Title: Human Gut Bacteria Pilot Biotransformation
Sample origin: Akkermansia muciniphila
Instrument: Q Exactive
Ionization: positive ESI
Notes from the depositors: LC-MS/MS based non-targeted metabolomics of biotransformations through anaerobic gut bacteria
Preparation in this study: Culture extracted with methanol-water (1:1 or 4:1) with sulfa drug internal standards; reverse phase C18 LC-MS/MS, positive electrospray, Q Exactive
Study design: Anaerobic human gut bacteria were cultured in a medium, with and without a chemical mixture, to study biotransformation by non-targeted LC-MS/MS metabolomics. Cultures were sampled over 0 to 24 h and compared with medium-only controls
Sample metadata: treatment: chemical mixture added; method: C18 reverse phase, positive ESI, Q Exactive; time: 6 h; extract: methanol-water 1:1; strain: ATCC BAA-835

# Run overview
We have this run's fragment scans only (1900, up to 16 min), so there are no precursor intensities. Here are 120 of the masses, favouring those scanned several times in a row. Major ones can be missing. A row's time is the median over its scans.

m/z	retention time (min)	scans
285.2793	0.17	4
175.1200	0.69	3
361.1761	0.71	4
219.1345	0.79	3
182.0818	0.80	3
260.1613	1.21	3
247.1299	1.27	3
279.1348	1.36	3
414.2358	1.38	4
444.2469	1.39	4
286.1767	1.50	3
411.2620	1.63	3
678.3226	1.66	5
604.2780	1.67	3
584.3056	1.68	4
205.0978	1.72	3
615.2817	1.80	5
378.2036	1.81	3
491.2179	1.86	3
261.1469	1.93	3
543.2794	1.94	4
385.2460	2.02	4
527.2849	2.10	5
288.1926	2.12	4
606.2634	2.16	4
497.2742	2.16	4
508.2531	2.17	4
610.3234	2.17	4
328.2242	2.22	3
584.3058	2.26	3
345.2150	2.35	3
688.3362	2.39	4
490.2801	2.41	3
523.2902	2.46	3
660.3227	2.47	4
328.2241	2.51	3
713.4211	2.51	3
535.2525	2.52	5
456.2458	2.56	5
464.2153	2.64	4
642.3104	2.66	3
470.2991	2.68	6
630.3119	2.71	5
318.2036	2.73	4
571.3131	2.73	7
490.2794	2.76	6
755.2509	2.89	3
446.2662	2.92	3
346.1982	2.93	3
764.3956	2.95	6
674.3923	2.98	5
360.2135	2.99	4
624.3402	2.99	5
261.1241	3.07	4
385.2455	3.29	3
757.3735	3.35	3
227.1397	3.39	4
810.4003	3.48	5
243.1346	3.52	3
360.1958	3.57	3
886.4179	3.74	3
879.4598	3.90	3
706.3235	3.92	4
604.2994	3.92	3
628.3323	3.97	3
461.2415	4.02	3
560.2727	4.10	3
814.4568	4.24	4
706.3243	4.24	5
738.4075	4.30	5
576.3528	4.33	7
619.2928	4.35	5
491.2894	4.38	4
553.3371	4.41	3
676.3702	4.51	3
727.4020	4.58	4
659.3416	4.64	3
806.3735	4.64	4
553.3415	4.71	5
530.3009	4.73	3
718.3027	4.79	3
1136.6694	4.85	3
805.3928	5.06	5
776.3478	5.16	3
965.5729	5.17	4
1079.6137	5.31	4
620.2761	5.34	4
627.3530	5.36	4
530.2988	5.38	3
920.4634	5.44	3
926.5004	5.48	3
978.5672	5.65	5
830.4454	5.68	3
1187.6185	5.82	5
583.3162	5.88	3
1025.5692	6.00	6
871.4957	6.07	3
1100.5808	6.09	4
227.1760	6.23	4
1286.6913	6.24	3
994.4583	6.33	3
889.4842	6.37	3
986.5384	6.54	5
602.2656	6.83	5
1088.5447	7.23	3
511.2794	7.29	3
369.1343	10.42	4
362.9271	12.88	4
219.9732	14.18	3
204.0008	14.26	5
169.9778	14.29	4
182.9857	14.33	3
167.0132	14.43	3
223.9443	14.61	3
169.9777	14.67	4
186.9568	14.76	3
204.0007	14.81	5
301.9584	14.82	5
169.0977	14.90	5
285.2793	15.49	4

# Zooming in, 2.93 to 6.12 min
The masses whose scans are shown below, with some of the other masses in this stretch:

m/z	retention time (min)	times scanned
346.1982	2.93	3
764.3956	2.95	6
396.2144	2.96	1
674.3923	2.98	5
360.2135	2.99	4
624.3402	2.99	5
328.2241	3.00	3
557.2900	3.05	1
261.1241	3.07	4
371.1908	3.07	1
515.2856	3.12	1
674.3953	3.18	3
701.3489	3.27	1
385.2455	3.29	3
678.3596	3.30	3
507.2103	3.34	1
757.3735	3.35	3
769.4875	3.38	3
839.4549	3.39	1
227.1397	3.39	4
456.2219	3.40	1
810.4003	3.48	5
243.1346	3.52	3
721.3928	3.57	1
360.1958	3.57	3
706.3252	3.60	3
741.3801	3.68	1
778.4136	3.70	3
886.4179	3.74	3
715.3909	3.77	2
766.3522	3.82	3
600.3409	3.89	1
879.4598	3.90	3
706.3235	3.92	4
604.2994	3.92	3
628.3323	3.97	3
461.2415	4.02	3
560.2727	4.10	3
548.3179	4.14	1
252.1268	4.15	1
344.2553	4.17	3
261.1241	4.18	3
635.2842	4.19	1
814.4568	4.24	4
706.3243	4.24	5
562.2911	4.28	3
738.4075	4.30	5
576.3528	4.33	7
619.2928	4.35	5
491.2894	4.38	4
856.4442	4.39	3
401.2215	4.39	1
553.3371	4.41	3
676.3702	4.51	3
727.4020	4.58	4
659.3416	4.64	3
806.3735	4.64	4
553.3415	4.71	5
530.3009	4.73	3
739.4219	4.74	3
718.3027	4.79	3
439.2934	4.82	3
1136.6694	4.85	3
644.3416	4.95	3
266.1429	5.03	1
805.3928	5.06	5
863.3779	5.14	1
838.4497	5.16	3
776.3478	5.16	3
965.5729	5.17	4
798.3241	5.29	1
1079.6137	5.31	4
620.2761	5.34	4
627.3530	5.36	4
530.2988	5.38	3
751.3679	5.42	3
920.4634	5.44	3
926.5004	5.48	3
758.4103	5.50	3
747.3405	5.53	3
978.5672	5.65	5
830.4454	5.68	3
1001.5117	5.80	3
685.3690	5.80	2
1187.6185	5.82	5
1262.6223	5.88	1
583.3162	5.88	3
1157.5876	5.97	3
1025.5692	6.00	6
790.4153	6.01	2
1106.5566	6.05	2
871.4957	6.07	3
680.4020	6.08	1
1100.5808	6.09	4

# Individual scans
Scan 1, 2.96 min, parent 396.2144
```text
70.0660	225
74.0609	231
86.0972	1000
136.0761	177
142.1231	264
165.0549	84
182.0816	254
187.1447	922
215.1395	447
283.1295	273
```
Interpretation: Likely formula C19H29N3O6 ([M+H]+, ion C19H30N3O6+). Class: Polypeptides.
Chance of each structure for C19H29N3O6 [M+H]+: Thr-Leu-Tyr, CC(C)CC(NC(=O)C(N)C(C)O)C(=O)NC(Cc1ccc(O)cc1)C(=O)O, p=27%; Thr-Ile-Tyr, CCC(C)C(NC(=O)C(N)C(C)O)C(=O)NC(Cc1ccc(O)cc1)C(=O)O, p=11%; none of these, p=62%
Peak formulas, by exact mass: 283.1295 = C13H19N2O5+ (C6H11NO lost); 215.1395 = C10H19N2O3+ (C9H11NO3 lost); 187.1447 = C9H19N2O2+; 182.0816 = C9H12NO3+; 165.0549 = C9H9O3+; 142.1231 = C8H16NO+; 136.0761 = C8H10NO+; 86.0972 = C5H12N+; 74.0609 = C3H8NO+; 70.0660 = C4H8N+

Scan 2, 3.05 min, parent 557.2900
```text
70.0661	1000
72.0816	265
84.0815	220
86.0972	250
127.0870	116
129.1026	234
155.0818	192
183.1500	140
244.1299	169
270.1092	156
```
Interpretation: Small ions: 155.0818 C7H11N2O2+, 129.1026 C6H13N2O+, 127.0870 C6H11N2O+, 86.0972 C5H12N+, 84.0815 C5H10N+. Possible markers: 86.0972 (leucine or isoleucine immonium), 84.0815 (lysine or pipecolate immonium).

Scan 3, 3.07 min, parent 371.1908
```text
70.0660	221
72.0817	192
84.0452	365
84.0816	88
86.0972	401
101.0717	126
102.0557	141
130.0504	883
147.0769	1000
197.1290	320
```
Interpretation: Small ions: 147.0769 C5H11N2O3+, 130.0504 C5H8NO3+, 102.0557 C4H8NO2+, 101.0717 C4H9N2O+, 86.0972 C5H12N+, 84.0816 C5H10N+, 84.0452 C4H6NO+. Possible markers: 86.0972 (leucine or isoleucine immonium), 84.0452 (glutamate or glutamine fragment).

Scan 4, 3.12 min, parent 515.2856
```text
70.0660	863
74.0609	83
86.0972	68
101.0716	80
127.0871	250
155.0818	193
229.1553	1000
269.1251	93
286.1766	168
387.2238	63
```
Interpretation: Ion formula probably C22H39N6O8+.
Peak formulas, by exact mass: 286.1766 = C13H24N3O4+; 229.1553 = C11H21N2O3+; 155.0818 = C7H11N2O2+; 127.0871 = C6H11N2O+; 101.0716 = C4H9N2O+; 86.0972 = C5H12N+; 74.0609 = C3H8NO+; 70.0660 = C4H8N+

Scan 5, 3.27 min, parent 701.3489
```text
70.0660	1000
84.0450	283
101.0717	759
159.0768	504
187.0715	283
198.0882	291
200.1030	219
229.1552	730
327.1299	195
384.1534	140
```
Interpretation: Tentatively CC(C)CC(NC(=O)C1CCCN1C(=O)C(C)NC(=O)C(CO)NC(=O)C(CCC(N)=O)NC(=O)C(C)NC(=O)C(N)CC(=O)O)C(=O)O or a related isomer (C29H48N8O12, [M+H]+).
Peak formulas, by exact mass: 384.1534 = C15H22N5O7+; 327.1299 = C12H23O10+; 229.1552 = C11H21N2O3+; 200.1030 = C8H14N3O3+; 198.0882 = C8H12N3O3+; 187.0715 = C7H11N2O4+; 159.0768 = C6H11N2O3+; 101.0717 = C4H9N2O+; 84.0450 = C4H6NO+; 70.0660 = C4H8N+

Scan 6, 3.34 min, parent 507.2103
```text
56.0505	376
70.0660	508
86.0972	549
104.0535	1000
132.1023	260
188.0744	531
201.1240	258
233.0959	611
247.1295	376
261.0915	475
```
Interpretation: Small ions: 132.1023 C6H14NO2+, 86.0972 C5H12N+. Possible markers: 86.0972 (leucine or isoleucine immonium).

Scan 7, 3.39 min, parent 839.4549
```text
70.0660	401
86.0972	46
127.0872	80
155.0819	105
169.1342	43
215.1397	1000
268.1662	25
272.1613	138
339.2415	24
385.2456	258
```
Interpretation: Small ions: 155.0819 C7H11N2O2+, 127.0872 C6H11N2O+.

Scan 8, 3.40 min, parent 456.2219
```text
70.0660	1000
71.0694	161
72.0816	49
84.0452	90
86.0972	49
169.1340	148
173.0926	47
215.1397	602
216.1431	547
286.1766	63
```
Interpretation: Small ions: 169.1340 C9H17N2O+, 84.0452 C4H6NO+.

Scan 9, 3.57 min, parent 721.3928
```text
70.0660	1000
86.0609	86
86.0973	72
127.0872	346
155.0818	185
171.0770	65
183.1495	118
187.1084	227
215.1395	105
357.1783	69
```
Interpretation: Ion formula probably C33H53N8O10+.
Peak formulas, by exact mass: 215.1395 = C10H19N2O3+; 187.1084 = C8H15N2O3+; 183.1495 = C10H19N2O+; 171.0770 = C7H11N2O3+; 155.0818 = C7H11N2O2+; 127.0872 = C6H11N2O+; 86.0973 = C5H12N+; 86.0609 = C4H8NO+; 70.0660 = C4H8N+

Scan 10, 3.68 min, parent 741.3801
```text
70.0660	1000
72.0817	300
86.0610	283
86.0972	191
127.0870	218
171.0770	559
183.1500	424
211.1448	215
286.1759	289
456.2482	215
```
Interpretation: Small ions: 171.0770 C7H11N2O3+, 127.0870 C6H11N2O+, 86.0972 C5H12N+. Possible markers: 86.0972 (leucine or isoleucine immonium).

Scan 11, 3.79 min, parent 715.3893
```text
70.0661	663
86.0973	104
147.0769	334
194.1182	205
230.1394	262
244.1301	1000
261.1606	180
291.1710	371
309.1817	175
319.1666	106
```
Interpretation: Small ions: 147.0769 C5H11N2O3+.

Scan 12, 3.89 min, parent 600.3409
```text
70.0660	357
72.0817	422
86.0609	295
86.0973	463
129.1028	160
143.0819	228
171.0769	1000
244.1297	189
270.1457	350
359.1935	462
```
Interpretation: Small ions: 171.0769 C7H11N2O3+, 143.0819 C6H11N2O2+, 129.1028 C6H13N2O+, 86.0973 C5H12N+, 86.0609 C4H8NO+. Possible markers: 86.0973 (leucine or isoleucine immonium). Candidate ion formulas, none certain: C31H46N5O7+ 0.10.

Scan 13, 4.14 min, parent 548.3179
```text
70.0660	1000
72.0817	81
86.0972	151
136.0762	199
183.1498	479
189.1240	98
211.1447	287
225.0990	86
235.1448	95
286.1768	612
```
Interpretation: Small ions: 136.0762 C8H10NO+, 86.0972 C5H12N+. Possible markers: 136.0762 (tyrosine immonium), 86.0972 (leucine or isoleucine immonium).

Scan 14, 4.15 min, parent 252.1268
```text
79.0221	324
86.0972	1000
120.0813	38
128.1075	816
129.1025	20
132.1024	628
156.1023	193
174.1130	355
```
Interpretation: Candidate ion formulas, none certain: C10H22NO4S+ 0.80. If C10H22NO4S+: peaks explained: 174.1130 C8H16NO3+, 156.1023 C8H14NO2+, 132.1024 C6H14NO2+, 128.1075 C7H14NO+, 86.0972 C5H12N+, 79.0221 C2H7OS+.

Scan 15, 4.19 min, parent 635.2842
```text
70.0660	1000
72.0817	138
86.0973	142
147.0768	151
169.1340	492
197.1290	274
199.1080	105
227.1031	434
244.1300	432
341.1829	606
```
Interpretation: Small ions: 169.1340 C9H17N2O+, 147.0768 C5H11N2O3+, 86.0973 C5H12N+.

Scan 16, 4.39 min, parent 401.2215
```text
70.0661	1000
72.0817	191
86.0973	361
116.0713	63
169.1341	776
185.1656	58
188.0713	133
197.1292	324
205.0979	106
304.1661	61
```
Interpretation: Tentatively CC(C)C(NC(=O)C1CCCN1)C(=O)NC(Cc1c[nH]c2ccccc12)C(=O)O or a related isomer (C21H28N4O4, [M+H]+).
Peak formulas, by exact mass: 304.1661 = C16H22N3O3+ (C5H7NO lost); 205.0979 = C11H13N2O2+ (C10H16N2O2 lost); 197.1292 = C10H17N2O2+; 188.0713 = C11H10NO2+; 185.1656 = C10H21N2O+; 169.1341 = C9H17N2O+; 116.0713 = C5H10NO2+; 86.0973 = C5H12N+; 72.0817 = C4H10N+; 70.0661 = C4H8N+

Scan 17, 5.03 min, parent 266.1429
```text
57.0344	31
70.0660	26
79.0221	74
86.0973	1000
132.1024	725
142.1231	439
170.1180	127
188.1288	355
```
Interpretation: Candidate ion formulas, none certain: C11H24NO4S+ 0.87. If C11H24NO4S+: assigned product ions: 188.1288 C9H18NO3+, 170.1180 C9H16NO2+, 142.1231 C8H16NO+, 132.1024 C6H14NO2+, 86.0973 C5H12N+, 79.0221 C2H7OS+.

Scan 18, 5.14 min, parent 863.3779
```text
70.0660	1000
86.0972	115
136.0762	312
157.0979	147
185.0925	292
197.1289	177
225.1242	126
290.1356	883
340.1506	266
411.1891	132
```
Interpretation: Small ions: 157.0979 C7H13N2O2+, 136.0762 C8H10NO+, 86.0972 C5H12N+. Possible markers: 136.0762 (tyrosine immonium).

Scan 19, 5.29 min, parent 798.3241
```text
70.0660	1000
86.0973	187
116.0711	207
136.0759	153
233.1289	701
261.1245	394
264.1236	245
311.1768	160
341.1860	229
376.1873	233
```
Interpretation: Small ions: 136.0759 C8H10NO+, 116.0711 C5H10NO2+. Possible markers: 136.0759 (tyrosine immonium).

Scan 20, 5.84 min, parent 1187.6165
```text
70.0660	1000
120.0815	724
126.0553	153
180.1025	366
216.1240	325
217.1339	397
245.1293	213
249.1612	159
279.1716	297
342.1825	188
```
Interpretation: Small ions: 126.0553 C6H8NO2+, 120.0815 C8H10N+. Possible markers: 120.0815 (phenylalanine immonium).

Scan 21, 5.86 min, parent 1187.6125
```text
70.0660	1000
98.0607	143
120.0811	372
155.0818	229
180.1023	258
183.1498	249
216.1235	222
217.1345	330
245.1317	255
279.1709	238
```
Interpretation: Small ions: 155.0818 C7H11N2O2+, 120.0811 C8H10N+, 98.0607 C5H8NO+. Possible markers: 120.0811 (phenylalanine immonium).

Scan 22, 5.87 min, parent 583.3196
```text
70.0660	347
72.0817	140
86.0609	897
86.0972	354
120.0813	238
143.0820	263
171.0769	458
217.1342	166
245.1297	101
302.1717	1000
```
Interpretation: Small ions: 171.0769 C7H11N2O3+, 143.0820 C6H11N2O2+, 120.0813 C8H10N+, 86.0972 C5H12N+, 86.0609 C4H8NO+. Possible markers: 120.0813 (phenylalanine immonium), 86.0972 (leucine or isoleucine immonium).

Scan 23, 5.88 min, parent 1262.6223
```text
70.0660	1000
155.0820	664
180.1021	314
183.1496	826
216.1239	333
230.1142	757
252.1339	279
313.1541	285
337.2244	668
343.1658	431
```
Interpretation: Small ions: 155.0820 C7H11N2O2+.

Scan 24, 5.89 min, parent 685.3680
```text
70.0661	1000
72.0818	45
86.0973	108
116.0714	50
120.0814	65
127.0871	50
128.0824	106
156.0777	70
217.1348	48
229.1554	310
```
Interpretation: Ion formula probably C33H49N8O8+.
Peak formulas, by exact mass: 229.1554 = C11H21N2O3+; 217.1348 = C13H17N2O+; 156.0777 = C6H10N3O2+; 128.0824 = C5H10N3O+; 127.0871 = C6H11N2O+; 120.0814 = C8H10N+; 116.0714 = C5H10NO2+; 86.0973 = C5H12N+; 72.0818 = C4H10N+; 70.0661 = C4H8N+

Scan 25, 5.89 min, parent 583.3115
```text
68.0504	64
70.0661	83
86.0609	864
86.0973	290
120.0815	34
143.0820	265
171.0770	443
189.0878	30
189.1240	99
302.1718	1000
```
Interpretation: Ion formula probably C26H43N6O9+.
Peak formulas, by exact mass: 302.1718 = C13H24N3O5+; 189.1240 = C8H17N2O3+; 171.0770 = C7H11N2O3+; 143.0820 = C6H11N2O2+; 86.0973 = C5H12N+; 86.0609 = C4H8NO+; 70.0661 = C4H8N+; 68.0504 = C4H6N+

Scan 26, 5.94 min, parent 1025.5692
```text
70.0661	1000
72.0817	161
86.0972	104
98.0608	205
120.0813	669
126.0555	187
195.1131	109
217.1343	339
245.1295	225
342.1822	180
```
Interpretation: Ion formula probably C50H77N10O13+.
Peak formulas, by exact mass: 342.1822 = C19H24N3O3+; 245.1295 = C14H17N2O2+; 217.1343 = C13H17N2O+; 195.1131 = C10H15N2O2+; 126.0555 = C6H8NO2+; 120.0813 = C8H10N+; 98.0608 = C5H8NO+; 86.0972 = C5H12N+; 72.0817 = C4H10N+; 70.0661 = C4H8N+

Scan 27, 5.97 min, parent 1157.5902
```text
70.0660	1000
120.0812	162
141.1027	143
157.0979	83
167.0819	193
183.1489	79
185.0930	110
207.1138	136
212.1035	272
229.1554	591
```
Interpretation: Ion formula probably C53H81N12O17+.
Peak formulas, by exact mass: 229.1554 = C11H21N2O3+; 212.1035 = C9H14N3O3+; 207.1138 = C11H15N2O2+; 185.0930 = C8H13N2O3+; 167.0819 = C8H11N2O2+; 157.0979 = C7H13N2O2+; 141.1027 = C7H13N2O+; 120.0812 = C8H10N+; 70.0660 = C4H8N+

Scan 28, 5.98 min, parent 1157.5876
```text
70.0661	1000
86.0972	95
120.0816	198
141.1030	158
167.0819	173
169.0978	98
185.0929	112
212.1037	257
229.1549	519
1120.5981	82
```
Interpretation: Ion formula probably C53H81N12O17+.
Peak formulas, by exact mass: 229.1549 = C11H21N2O3+; 212.1037 = C9H14N3O3+; 185.0929 = C8H13N2O3+; 169.0978 = C8H13N2O2+; 167.0819 = C8H11N2O2+; 141.1030 = C7H13N2O+; 120.0816 = C8H10N+; 86.0972 = C5H12N+; 70.0661 = C4H8N+

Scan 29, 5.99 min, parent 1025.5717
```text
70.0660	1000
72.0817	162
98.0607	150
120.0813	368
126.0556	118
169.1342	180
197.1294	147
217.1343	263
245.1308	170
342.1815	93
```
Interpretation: Ion formula probably C50H77N10O13+.
Peak formulas, by exact mass: 217.1343 = C13H17N2O+; 197.1294 = C10H17N2O2+; 169.1342 = C9H17N2O+; 126.0556 = C6H8NO2+; 120.0813 = C8H10N+; 98.0607 = C5H8NO+; 72.0817 = C4H10N+; 70.0660 = C4H8N+

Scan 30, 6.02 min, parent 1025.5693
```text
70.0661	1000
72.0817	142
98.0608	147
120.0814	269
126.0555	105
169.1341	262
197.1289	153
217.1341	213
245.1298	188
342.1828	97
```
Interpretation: Ion formula probably C50H77N10O13+.
Peak formulas, by exact mass: 342.1828 = C19H24N3O3+; 245.1298 = C14H17N2O2+; 217.1341 = C13H17N2O+; 197.1289 = C10H17N2O2+; 169.1341 = C9H17N2O+; 126.0555 = C6H8NO2+; 120.0814 = C8H10N+; 98.0608 = C5H8NO+; 72.0817 = C4H10N+; 70.0661 = C4H8N+

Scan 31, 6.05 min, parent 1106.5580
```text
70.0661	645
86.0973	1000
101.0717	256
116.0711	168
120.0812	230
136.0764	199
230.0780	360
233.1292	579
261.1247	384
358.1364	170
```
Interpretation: Ion formula probably C53H76N11O15+.
Peak formulas, by exact mass: 261.1247 = C14H17N2O3+; 233.1292 = C13H17N2O2+; 230.0780 = C8H12N3O5+; 136.0764 = C8H10NO+; 120.0812 = C8H10N+; 116.0711 = C5H10NO2+; 101.0717 = C4H9N2O+; 86.0973 = C5H12N+; 70.0661 = C4H8N+

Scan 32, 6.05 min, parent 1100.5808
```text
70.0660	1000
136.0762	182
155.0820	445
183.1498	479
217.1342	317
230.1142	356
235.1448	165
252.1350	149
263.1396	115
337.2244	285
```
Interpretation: Tentatively CCC(C)C(NC(=O)C1CCCN1C(=O)CNC(=O)C1CCCN1C(=O)C(Cc1ccccc1)NC(=O)C1CCCN1C(=O)C(Cc1ccc(O)cc1)NC(=O)C(N)C(C)C)C(=O)N1CCCC1C(=O)NC(CC(N)=O)C(=O)O or a related isomer (C55H77N11O13, [M+H]+).
Peak formulas, by exact mass: 263.1396 = C14H19N2O3+; 252.1350 = C12H18N3O3+; 235.1448 = C13H19N2O2+; 230.1142 = C9H16N3O4+; 217.1342 = C13H17N2O+; 183.1498 = C10H19N2O+; 155.0820 = C7H11N2O2+; 136.0762 = C8H10NO+; 70.0660 = C4H8N+

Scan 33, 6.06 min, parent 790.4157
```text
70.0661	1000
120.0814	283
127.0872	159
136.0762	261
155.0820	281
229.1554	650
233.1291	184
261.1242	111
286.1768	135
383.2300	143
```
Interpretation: Tentatively CCC(C)C(NC(=O)C1CCCN1C(=O)CNC(=O)C1CCCN1C(=O)C(Cc1ccccc1)NC(=O)C1CCCN1C(=O)C(N)Cc1ccc(O)cc1)C(=O)O or a related isomer (C41H55N7O9, [M+H]+).
Peak formulas, by exact mass: 286.1768 = C13H24N3O4+; 261.1242 = C14H17N2O3+; 233.1291 = C13H17N2O2+; 229.1554 = C11H21N2O3+; 155.0820 = C7H11N2O2+; 136.0762 = C8H10NO+; 127.0872 = C6H11N2O+; 120.0814 = C8H10N+; 70.0661 = C4H8N+

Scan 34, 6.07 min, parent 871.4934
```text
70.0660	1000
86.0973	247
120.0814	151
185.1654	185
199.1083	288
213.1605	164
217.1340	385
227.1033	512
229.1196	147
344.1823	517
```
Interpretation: Ion formula probably C43H67N8O11+.
Peak formulas, by exact mass: 344.1823 = C15H26N3O6+; 227.1033 = C10H15N2O4+; 217.1340 = C13H17N2O+; 213.1605 = C11H21N2O2+; 199.1083 = C9H15N2O3+; 185.1654 = C10H21N2O+; 120.0814 = C8H10N+; 86.0973 = C5H12N+; 70.0660 = C4H8N+

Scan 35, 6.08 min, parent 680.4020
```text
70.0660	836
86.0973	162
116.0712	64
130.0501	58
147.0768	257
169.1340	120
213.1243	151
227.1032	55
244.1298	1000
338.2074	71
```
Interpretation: Small ions: 169.1340 C9H17N2O+, 147.0768 C5H11N2O3+, 130.0501 C5H8NO3+, 116.0712 C5H10NO2+, 86.0973 C5H12N+. Possible markers: 86.0973 (leucine or isoleucine immonium).

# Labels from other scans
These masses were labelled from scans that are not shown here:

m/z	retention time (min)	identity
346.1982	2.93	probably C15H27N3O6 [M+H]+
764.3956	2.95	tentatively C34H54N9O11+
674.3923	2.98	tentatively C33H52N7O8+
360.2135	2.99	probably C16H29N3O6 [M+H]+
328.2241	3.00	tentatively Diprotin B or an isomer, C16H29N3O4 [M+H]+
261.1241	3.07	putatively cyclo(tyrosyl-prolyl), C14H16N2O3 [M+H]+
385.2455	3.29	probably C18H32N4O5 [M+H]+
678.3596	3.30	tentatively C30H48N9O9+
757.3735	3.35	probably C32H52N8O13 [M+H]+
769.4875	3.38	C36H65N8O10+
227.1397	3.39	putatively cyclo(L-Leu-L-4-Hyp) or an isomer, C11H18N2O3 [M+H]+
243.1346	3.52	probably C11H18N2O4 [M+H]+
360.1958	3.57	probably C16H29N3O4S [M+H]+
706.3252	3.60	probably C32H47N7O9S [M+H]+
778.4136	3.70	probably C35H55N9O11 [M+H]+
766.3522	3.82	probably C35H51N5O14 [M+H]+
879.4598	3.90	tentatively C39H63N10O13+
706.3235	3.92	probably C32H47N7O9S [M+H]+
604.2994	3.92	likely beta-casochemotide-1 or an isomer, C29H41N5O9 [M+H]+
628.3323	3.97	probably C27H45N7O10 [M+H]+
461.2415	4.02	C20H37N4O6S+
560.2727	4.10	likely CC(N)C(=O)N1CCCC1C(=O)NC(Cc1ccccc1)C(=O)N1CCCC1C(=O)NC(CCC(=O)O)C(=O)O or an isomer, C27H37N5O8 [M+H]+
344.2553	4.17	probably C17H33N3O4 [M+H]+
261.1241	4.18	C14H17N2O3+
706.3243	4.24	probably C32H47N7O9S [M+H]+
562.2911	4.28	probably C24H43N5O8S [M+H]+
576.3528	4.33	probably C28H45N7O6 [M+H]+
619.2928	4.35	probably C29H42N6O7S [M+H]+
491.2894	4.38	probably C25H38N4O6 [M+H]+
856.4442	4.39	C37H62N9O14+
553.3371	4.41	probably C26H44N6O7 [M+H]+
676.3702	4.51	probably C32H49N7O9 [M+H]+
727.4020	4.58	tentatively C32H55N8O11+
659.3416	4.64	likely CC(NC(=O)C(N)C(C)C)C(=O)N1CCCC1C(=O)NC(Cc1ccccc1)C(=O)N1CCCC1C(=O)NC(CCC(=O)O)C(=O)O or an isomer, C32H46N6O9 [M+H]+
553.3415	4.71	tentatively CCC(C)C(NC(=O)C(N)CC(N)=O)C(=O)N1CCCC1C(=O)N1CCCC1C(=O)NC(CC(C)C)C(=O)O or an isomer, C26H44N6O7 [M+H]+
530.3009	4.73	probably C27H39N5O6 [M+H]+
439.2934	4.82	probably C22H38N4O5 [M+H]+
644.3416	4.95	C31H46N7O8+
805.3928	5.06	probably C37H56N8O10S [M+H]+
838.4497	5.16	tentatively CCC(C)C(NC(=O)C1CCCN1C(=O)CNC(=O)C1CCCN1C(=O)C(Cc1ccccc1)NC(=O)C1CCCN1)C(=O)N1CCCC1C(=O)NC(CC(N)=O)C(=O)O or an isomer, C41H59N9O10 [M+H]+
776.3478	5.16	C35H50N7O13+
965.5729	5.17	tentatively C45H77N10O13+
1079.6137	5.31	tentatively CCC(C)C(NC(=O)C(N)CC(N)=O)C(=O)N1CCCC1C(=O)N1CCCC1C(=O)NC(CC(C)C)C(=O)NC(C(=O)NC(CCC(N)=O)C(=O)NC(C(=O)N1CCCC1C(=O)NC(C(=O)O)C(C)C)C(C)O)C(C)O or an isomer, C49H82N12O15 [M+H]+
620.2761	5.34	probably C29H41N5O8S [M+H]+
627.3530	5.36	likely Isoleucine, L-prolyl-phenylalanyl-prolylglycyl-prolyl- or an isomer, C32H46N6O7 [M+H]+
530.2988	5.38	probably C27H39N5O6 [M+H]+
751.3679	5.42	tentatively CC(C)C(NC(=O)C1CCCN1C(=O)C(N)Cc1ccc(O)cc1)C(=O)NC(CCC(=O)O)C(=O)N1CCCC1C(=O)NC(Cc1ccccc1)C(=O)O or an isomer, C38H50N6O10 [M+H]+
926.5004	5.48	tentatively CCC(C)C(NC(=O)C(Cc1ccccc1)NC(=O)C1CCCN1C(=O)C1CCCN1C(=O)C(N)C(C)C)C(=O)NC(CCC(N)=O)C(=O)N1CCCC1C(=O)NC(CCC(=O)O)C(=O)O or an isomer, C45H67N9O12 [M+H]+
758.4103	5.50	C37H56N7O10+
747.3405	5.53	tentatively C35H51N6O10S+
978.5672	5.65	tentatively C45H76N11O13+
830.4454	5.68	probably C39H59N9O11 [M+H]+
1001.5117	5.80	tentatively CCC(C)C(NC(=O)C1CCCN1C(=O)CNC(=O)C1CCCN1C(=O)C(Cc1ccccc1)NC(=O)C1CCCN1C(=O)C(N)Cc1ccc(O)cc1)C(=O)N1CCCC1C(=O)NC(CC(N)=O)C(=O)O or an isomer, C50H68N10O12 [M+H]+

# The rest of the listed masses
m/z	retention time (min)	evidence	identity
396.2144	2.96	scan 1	probably C19H29N3O6 [M+H]+
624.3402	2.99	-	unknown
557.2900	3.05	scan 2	unknown
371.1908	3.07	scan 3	unknown
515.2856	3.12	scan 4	tentatively C22H39N6O8+
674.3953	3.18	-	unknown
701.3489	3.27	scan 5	tentatively CC(C)CC(NC(=O)C1CCCN1C(=O)C(C)NC(=O)C(CO)NC(=O)C(CCC(N)=O)NC(=O)C(C)NC(=O)C(N)CC(=O)O)C(=O)O or an isomer, C29H48N8O12 [M+H]+
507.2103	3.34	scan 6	unknown
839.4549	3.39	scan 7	unknown
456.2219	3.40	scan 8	unknown
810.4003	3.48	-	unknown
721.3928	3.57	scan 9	tentatively C33H53N8O10+
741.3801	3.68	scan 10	unknown
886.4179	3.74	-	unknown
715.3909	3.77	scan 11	unknown
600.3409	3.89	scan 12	unknown
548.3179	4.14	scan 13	unknown
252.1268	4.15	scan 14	unknown
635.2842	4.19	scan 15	unknown
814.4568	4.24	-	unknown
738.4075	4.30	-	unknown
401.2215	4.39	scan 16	tentatively CC(C)C(NC(=O)C1CCCN1)C(=O)NC(Cc1c[nH]c2ccccc12)C(=O)O or an isomer, C21H28N4O4 [M+H]+
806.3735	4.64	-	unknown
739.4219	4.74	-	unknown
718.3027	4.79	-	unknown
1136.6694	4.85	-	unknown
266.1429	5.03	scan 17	unknown
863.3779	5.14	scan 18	unknown
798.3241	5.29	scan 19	unknown
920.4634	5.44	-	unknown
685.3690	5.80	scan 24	tentatively C33H49N8O8+
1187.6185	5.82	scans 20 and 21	unknown
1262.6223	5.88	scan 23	unknown
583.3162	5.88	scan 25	tentatively C26H43N6O9+
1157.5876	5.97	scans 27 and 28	tentatively C53H81N12O17+
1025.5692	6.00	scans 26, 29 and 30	tentatively C50H77N10O13+
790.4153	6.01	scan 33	tentatively CCC(C)C(NC(=O)C1CCCN1C(=O)CNC(=O)C1CCCN1C(=O)C(Cc1ccccc1)NC(=O)C1CCCN1C(=O)C(N)Cc1ccc(O)cc1)C(=O)O or an isomer, C41H55N7O9 [M+H]+
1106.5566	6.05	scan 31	tentatively C53H76N11O15+
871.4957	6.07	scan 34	tentatively C43H67N8O11+
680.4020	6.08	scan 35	unknown
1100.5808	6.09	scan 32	tentatively CCC(C)C(NC(=O)C1CCCN1C(=O)CNC(=O)C1CCCN1C(=O)C(Cc1ccccc1)NC(=O)C1CCCN1C(=O)C(Cc1ccc(O)cc1)NC(=O)C(N)C(C)C)C(=O)N1CCCC1C(=O)NC(CC(N)=O)C(=O)O or an isomer, C55H77N11O13 [M+H]+